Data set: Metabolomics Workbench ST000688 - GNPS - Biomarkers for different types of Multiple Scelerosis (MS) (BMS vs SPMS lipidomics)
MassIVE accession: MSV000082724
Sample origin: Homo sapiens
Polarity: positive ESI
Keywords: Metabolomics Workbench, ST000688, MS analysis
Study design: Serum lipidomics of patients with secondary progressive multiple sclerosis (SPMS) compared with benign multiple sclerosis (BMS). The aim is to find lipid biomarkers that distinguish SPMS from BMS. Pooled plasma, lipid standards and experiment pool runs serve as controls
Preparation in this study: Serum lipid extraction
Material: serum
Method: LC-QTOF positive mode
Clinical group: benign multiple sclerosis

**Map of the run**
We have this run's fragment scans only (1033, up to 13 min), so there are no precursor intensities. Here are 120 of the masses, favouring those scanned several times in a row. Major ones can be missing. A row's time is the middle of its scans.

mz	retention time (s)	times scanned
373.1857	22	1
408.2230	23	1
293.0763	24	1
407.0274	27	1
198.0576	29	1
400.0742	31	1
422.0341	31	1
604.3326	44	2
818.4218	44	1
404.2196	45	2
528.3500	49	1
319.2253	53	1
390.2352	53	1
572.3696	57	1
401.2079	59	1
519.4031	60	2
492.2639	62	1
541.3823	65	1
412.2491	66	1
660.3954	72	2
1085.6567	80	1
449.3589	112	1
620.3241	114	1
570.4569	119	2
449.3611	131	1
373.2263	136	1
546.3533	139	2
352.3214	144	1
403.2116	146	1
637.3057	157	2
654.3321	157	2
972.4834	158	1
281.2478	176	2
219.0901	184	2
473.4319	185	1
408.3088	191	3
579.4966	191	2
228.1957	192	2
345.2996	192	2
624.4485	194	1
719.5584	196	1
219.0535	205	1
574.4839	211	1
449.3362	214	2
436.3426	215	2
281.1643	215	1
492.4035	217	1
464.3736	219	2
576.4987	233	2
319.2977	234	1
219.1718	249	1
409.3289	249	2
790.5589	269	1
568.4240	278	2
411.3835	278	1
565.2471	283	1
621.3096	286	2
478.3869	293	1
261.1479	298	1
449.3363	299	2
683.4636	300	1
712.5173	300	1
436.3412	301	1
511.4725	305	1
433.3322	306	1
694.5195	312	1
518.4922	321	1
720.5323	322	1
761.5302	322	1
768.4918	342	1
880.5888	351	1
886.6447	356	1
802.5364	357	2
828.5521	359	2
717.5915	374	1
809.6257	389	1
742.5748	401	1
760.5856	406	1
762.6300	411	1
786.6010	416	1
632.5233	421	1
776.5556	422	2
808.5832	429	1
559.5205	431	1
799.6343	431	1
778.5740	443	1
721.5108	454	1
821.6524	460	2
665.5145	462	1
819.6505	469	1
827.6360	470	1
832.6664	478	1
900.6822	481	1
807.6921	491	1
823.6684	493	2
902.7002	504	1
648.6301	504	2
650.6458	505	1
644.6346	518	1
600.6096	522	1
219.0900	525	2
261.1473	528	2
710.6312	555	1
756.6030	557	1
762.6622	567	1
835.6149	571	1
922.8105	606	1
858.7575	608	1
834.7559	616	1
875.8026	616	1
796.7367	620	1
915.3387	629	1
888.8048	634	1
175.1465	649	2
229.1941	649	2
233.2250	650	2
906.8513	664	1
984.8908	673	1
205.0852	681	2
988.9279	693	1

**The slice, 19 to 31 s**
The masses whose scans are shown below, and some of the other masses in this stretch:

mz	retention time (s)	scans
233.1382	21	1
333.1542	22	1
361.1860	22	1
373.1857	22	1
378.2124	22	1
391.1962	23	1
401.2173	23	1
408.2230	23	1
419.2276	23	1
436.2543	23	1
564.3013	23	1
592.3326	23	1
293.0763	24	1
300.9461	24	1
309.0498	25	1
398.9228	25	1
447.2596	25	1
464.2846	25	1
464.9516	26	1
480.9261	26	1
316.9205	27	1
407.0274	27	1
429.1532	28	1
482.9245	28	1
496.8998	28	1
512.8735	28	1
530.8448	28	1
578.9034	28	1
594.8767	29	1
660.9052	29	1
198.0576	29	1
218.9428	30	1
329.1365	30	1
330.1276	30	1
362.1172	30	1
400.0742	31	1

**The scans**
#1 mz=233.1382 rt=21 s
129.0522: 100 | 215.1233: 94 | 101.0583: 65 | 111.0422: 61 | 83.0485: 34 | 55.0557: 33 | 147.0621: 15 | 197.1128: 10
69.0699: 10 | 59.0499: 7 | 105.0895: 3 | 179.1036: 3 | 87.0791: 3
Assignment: The ion is C11H21O5+. Another ion of the same compound would help confirm this. Much of the strong signal is not assigned to this ion.

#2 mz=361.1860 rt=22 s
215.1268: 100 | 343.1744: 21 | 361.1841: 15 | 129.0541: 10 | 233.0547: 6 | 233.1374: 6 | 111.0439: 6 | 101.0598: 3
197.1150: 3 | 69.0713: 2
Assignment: C17H29O8+; most likely C17H28O8 as [M+H]+. No structure assigned.
Chance of each structure for C17H28O8 [M+H]+:
  CC(C)(COC(=O)CCCCC(=O)O)COC(=O)CCCCC(=O)O 0.46
  6-[5-(5-carboxypentanoyloxy)pentoxy]-6-oxohexanoic acid, O=C(O)CCCCC(=O)OCCCCCOC(=O)CCCCC(=O)O 0.10
  6-[3-(5-carboxypentanoyloxy)pentoxy]-6-oxohexanoic acid, CCC(CCOC(=O)CCCCC(=O)O)OC(=O)CCCCC(=O)O 0.09
  6-[2-(5-carboxypentanoyloxy)pentoxy]-6-oxohexanoic acid, CCCC(COC(=O)CCCCC(=O)O)OC(=O)CCCCC(=O)O 0.05
  6-[4-(5-carboxypentanoyloxy)pentoxy]-6-oxohexanoic acid, CC(CCCOC(=O)CCCCC(=O)O)OC(=O)CCCCC(=O)O 0.04
  other 0.26
Annotated peaks:
  361.1841 precursor
  343.1744 C17H27O7+ loss of H2O
  233.1374 C11H21O5+
  215.1268 C11H19O4+
  129.0541 C6H9O3+
  111.0439 C6H7O2+

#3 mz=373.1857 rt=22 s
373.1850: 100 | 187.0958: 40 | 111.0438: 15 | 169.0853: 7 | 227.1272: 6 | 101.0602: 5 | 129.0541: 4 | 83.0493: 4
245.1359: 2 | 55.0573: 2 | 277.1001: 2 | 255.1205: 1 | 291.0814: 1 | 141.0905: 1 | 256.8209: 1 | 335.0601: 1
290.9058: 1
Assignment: The ion is C18H29O8+.
Annotated peaks:
  373.1850 precursor
  245.1359 C12H21O5+
  227.1272 C12H19O4+
  187.0958 C9H15O4+
  169.0853 C9H13O3+
  129.0541 C6H9O3+
  111.0438 C6H7O2+
  101.0602 C5H9O2+
  83.0493 C5H7O+

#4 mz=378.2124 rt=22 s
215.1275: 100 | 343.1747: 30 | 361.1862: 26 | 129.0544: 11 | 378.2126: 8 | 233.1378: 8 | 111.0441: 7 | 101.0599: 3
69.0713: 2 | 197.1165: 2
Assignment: Appears at about the same time as scan 2, and the two masses fit one molecule, C17H28O8, as [M+H]+ there and [M+NH4]+ here. So this ion is probably C17H32NO8+.
Chance of each structure for C17H28O8 [M+NH4]+:
  CC(C)(COC(=O)CCCCC(=O)O)COC(=O)CCCCC(=O)O 0.48
  6-[5-(5-carboxypentanoyloxy)pentoxy]-6-oxohexanoic acid, O=C(O)CCCCC(=O)OCCCCCOC(=O)CCCCC(=O)O 0.11
  6-[3-(5-carboxypentanoyloxy)pentoxy]-6-oxohexanoic acid, CCC(CCOC(=O)CCCCC(=O)O)OC(=O)CCCCC(=O)O 0.06
  6-[4-(5-carboxypentanoyloxy)pentoxy]-6-oxohexanoic acid, CC(CCCOC(=O)CCCCC(=O)O)OC(=O)CCCCC(=O)O 0.05
  6-[2-(5-carboxypentanoyloxy)pentoxy]-6-oxohexanoic acid, CCCC(COC(=O)CCCCC(=O)O)OC(=O)CCCCC(=O)O 0.04
  other 0.26
Annotated peaks:
  378.2126 precursor
  361.1862 C17H29O8+ loss of NH3
  343.1747 C17H27O7+ loss of H2O + NH3
  233.1378 C11H21O5+
  215.1275 C11H19O4+
  129.0544 C6H9O3+
  111.0441 C6H7O2+

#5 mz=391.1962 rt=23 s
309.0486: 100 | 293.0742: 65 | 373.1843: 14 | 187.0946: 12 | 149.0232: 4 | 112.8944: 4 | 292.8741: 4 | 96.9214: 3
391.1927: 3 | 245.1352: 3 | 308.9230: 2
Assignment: The ion is C18H31O9+. Another ion of the same compound would help confirm this. Much of the strong signal is not assigned to this ion.

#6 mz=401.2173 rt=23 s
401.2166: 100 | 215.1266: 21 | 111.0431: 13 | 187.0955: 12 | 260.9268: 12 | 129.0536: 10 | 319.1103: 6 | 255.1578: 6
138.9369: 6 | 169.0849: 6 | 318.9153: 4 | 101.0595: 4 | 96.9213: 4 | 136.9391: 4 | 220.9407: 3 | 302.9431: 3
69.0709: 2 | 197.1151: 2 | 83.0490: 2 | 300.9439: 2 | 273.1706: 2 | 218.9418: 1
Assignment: C20H33O8+; most likely C20H32O8 as [M+H]+. No structure assigned.
Chance of each structure for C20H32O8 [M+H]+:
  CC1(C)COC(=O)CCCCC(=O)OCCCOC(=O)CCCCC(=O)OC1 (in silico) 0.07
  CC1(C)COC(=O)CCCCC(=O)OCC(C)(C)COC(=O)CCC(=O)OC1 (in silico) 0.03
  other 0.90
Annotated peaks:
  401.2166 precursor
  273.1706 C14H25O5+
  255.1578 C14H23O4+
  215.1266 C11H19O4+
  187.0955 C9H15O4+
  169.0849 C9H13O3+
  129.0536 C6H9O3+
  111.0431 C6H7O2+
  101.0595 C5H9O2+
  83.0490 C5H7O+
  69.0709 C5H9+

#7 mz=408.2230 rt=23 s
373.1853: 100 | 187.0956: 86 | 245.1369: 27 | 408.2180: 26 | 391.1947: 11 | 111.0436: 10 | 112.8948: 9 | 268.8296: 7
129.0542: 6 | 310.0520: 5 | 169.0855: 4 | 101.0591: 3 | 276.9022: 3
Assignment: C18H34NO9+; most likely C18H30O9 as [M+NH4]+. No structure assigned.
Chance of each structure for C18H30O9 [M+NH4]+:
  CC(COC(=O)CCCCC(=O)O)OCC(C)OC(=O)CCCCC(=O)O 0.20
  CC(COCC(C)OC(=O)CCCCC(=O)O)OC(=O)CCCCC(=O)O (in silico) 0.03
  other 0.77
Annotated peaks:
  408.2180 precursor
  391.1947 C18H31O9+ loss of NH3
  373.1853 C18H29O8+ loss of H2O + NH3
  245.1369 C12H21O5+
  187.0956 C9H15O4+
  169.0855 C9H13O3+
  129.0542 C6H9O3+
  111.0436 C6H7O2+

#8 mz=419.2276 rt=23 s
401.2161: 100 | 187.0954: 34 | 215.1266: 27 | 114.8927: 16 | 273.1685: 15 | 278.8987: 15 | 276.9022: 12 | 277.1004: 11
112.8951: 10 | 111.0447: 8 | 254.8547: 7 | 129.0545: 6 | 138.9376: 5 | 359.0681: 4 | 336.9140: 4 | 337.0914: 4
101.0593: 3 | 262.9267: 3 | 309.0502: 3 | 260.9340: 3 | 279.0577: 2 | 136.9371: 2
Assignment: Tentative composition C20H35O9+. Another ion of the same compound would help confirm this.
Annotated peaks:
  401.2161 C20H33O8+ loss of H2O
  273.1685 C14H25O5+
  215.1266 C11H19O4+
  187.0954 C9H15O4+
  129.0545 C6H9O3+
  111.0447 C6H7O2+

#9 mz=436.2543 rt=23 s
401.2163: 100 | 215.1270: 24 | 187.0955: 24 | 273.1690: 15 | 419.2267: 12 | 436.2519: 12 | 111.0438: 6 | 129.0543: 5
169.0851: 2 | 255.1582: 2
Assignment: Mass differences fit NH3 to 419.2267, H2O + NH3 to 401.2163. Tentative formulas, best first: C20H38NO9+ 0.80. The first would be C20H34O9 as [M+NH4]+. Under C20H38NO9+: fragment formulas: 419.2267 C20H35O9+, 401.2163 C20H33O8+, 273.1690 C14H25O5+, 215.1270 C11H19O4+, 187.0955 C9H15O4+, 129.0543 C6H9O3+, 111.0438 C6H7O2+.

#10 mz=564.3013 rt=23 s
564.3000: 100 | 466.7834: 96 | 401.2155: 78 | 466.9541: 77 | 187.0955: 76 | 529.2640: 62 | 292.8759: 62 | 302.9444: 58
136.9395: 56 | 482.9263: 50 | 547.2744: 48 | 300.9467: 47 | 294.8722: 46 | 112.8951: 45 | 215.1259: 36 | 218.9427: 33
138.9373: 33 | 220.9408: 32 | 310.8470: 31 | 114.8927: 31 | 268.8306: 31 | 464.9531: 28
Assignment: Mass differences fit NH3 to 547.2744, H2O + NH3 to 529.2640.

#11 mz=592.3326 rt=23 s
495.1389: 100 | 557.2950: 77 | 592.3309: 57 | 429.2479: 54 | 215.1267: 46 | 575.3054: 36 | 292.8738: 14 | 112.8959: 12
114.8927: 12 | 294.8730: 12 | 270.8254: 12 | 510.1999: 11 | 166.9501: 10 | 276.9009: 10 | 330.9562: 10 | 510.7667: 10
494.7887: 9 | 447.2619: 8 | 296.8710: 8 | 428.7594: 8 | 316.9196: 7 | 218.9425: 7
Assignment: Mass differences fit NH3 to 575.3054, H2O + NH3 to 557.2950.

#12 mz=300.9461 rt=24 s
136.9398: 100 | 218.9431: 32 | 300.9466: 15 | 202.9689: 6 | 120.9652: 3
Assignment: Likely inorganic or metal-containing ion.

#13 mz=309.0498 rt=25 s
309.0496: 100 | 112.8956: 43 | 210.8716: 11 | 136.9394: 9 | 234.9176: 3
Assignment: Likely inorganic or metal-containing ion.

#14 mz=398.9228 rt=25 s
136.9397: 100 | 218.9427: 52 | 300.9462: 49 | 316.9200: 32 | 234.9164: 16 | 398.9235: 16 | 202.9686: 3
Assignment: Likely inorganic or metal-containing ion.

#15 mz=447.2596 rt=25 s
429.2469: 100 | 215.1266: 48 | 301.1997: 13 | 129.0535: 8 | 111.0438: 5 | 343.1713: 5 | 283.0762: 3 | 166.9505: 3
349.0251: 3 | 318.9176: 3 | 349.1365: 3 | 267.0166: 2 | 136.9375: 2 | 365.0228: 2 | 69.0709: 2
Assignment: C22H39O9+; most likely C22H38O9 as [M+H]+. No structure assigned.
Annotated peaks:
  429.2469 C22H37O8+ loss of H2O
  301.1997 C16H29O5+
  215.1266 C11H19O4+
  129.0535 C6H9O3+
  111.0438 C6H7O2+

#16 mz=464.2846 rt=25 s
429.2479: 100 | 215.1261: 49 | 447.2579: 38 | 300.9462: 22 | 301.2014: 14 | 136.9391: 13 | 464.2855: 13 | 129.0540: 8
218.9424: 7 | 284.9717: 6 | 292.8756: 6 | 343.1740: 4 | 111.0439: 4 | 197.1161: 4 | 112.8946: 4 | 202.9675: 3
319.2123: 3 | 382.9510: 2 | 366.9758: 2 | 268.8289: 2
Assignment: Elutes with scan 15, and the two masses fit one molecule, C22H38O9, as [M+H]+ there and [M+NH4]+ here. That would make the ion C22H42NO9+.
Annotated peaks:
  464.2855 precursor
  447.2579 C22H39O9+ loss of NH3
  429.2479 C22H37O8+ loss of H2O + NH3
  301.2014 C16H29O5+
  215.1261 C11H19O4+
  129.0540 C6H9O3+

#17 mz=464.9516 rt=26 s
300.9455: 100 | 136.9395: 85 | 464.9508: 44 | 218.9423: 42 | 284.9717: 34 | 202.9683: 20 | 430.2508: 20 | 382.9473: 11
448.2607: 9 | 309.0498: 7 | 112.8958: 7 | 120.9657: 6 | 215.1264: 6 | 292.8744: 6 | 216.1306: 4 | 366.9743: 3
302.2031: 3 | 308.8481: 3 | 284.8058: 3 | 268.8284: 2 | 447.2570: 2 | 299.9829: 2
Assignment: Likely inorganic or metal-containing ion.

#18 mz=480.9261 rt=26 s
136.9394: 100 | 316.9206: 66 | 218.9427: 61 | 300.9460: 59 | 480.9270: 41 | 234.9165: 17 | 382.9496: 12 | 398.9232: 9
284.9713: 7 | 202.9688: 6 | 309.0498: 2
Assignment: Likely inorganic or metal-containing ion.

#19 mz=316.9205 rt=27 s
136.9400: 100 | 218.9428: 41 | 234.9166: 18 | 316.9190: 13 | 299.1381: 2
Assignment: Probably not a sample metabolite as such: salt cluster ion, C4H9O8PNaK2+.

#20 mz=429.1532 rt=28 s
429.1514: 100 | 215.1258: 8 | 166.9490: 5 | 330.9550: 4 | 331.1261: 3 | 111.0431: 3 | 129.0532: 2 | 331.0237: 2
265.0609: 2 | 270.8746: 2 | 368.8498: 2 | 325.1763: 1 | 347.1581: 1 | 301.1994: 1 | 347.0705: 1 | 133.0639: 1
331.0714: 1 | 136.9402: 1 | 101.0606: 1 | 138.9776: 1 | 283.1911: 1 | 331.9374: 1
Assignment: Comes out with scan 7, and together they fit one molecule, C18H30O9, as [M+NH4]+ there and [M+K]+ here. That would make the ion C18H30KO9+.

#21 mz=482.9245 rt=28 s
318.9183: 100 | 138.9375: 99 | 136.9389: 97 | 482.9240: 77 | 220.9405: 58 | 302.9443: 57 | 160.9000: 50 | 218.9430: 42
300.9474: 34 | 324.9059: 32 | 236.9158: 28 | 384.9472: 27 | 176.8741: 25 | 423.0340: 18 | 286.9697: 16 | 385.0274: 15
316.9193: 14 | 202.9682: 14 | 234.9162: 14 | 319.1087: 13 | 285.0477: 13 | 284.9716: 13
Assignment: Likely inorganic or metal-containing ion.

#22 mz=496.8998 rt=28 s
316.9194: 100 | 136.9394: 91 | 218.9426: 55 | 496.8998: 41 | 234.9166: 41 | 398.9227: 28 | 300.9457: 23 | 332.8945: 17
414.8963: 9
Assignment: Likely inorganic or metal-containing ion.

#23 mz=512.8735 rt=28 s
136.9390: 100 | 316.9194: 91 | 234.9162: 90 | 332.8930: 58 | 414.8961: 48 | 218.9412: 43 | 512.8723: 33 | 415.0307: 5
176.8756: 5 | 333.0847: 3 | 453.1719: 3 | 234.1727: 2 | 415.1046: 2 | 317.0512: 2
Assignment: Likely inorganic or metal-containing ion.

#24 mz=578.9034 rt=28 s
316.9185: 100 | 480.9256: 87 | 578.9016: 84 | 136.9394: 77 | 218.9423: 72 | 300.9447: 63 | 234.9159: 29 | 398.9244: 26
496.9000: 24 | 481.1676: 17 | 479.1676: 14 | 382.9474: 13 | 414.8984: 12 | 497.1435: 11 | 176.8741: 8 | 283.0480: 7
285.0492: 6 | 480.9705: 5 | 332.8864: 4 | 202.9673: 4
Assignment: Likely inorganic or metal-containing ion.

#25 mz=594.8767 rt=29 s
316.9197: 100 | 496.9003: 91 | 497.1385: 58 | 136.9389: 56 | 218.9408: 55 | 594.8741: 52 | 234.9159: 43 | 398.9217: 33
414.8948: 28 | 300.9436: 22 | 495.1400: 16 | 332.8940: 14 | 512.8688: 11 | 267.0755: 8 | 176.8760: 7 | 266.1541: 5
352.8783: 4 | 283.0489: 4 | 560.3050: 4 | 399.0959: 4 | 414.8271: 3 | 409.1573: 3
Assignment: Likely inorganic or metal-containing ion.

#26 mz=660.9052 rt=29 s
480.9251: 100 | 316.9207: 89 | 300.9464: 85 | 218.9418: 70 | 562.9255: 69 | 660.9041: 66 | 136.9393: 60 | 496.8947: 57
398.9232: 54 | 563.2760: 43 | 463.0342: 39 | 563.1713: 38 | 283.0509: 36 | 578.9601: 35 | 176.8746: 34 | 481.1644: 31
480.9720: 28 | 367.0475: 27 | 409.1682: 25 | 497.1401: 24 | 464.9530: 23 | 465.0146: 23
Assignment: Likely inorganic or metal-containing ion. This scan alone may not settle the call.

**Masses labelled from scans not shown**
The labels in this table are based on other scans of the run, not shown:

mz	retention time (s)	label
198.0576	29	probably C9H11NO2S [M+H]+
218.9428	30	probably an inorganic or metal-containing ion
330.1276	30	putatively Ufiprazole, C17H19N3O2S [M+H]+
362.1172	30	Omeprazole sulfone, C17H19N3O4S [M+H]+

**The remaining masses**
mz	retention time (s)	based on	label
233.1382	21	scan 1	probably C11H21O5+ (the spectrum may be mixed)
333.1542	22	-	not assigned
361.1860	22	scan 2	probably C17H28O8 [M+H]+
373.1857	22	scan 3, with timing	probably [M+H-H2O]+ of the molecule that gives 408.2230 (C18H30O9)
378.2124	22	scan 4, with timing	probably [M+NH4]+ of the molecule that gives 361.1860 (C17H28O8)
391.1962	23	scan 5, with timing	probably [M+H]+ of the molecule that gives 408.2230 (C18H30O9)
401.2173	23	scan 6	probably C20H32O8 [M+H]+
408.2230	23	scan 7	probably C18H30O9 [M+NH4]+
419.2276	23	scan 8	tentatively C20H35O9+
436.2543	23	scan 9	not assigned
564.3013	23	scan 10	not assigned
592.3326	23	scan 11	not assigned
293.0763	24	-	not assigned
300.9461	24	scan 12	probably an inorganic or metal-containing ion
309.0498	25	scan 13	probably an inorganic or metal-containing ion
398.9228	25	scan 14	probably an inorganic or metal-containing ion
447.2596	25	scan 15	probably C22H38O9 [M+H]+
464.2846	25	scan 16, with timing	probably [M+NH4]+ of the molecule that gives 447.2596 (C22H38O9)
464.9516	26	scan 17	probably an inorganic or metal-containing ion
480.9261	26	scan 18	probably an inorganic or metal-containing ion
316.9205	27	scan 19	probably a salt cluster ion
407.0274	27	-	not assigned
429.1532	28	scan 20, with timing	probably [M+K]+ of the molecule that gives 408.2230 (C18H30O9)
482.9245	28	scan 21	probably an inorganic or metal-containing ion
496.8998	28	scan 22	probably an inorganic or metal-containing ion
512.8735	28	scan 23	probably an inorganic or metal-containing ion
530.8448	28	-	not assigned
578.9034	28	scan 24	probably an inorganic or metal-containing ion
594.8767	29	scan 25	probably an inorganic or metal-containing ion
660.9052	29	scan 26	probably an inorganic or metal-containing ion
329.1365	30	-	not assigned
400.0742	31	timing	probably [M+K]+ of the molecule that gives 362.1172 (Omeprazole sulfone)

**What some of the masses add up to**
- At 22 s, 2 masses probably come from one molecule, C17H28O8: 361.1860 [M+H]+ and 378.2124 [M+NH4]+.
- At 23 s, 4 masses probably come from one molecule, C18H30O9: 408.2230 [M+NH4]+, 391.1962 [M+H]+, 429.1532 [M+K]+ and 373.1857 [M+H-H2O]+.
- At 25 s, 2 masses probably come from one molecule, C22H38O9: 447.2596 [M+H]+ and 464.2846 [M+NH4]+.
- At 30 s, 2 masses probably come from one molecule, Omeprazole sulfone (C17H19N3O4S): 362.1172 [M+H]+ and 400.0742 [M+K]+.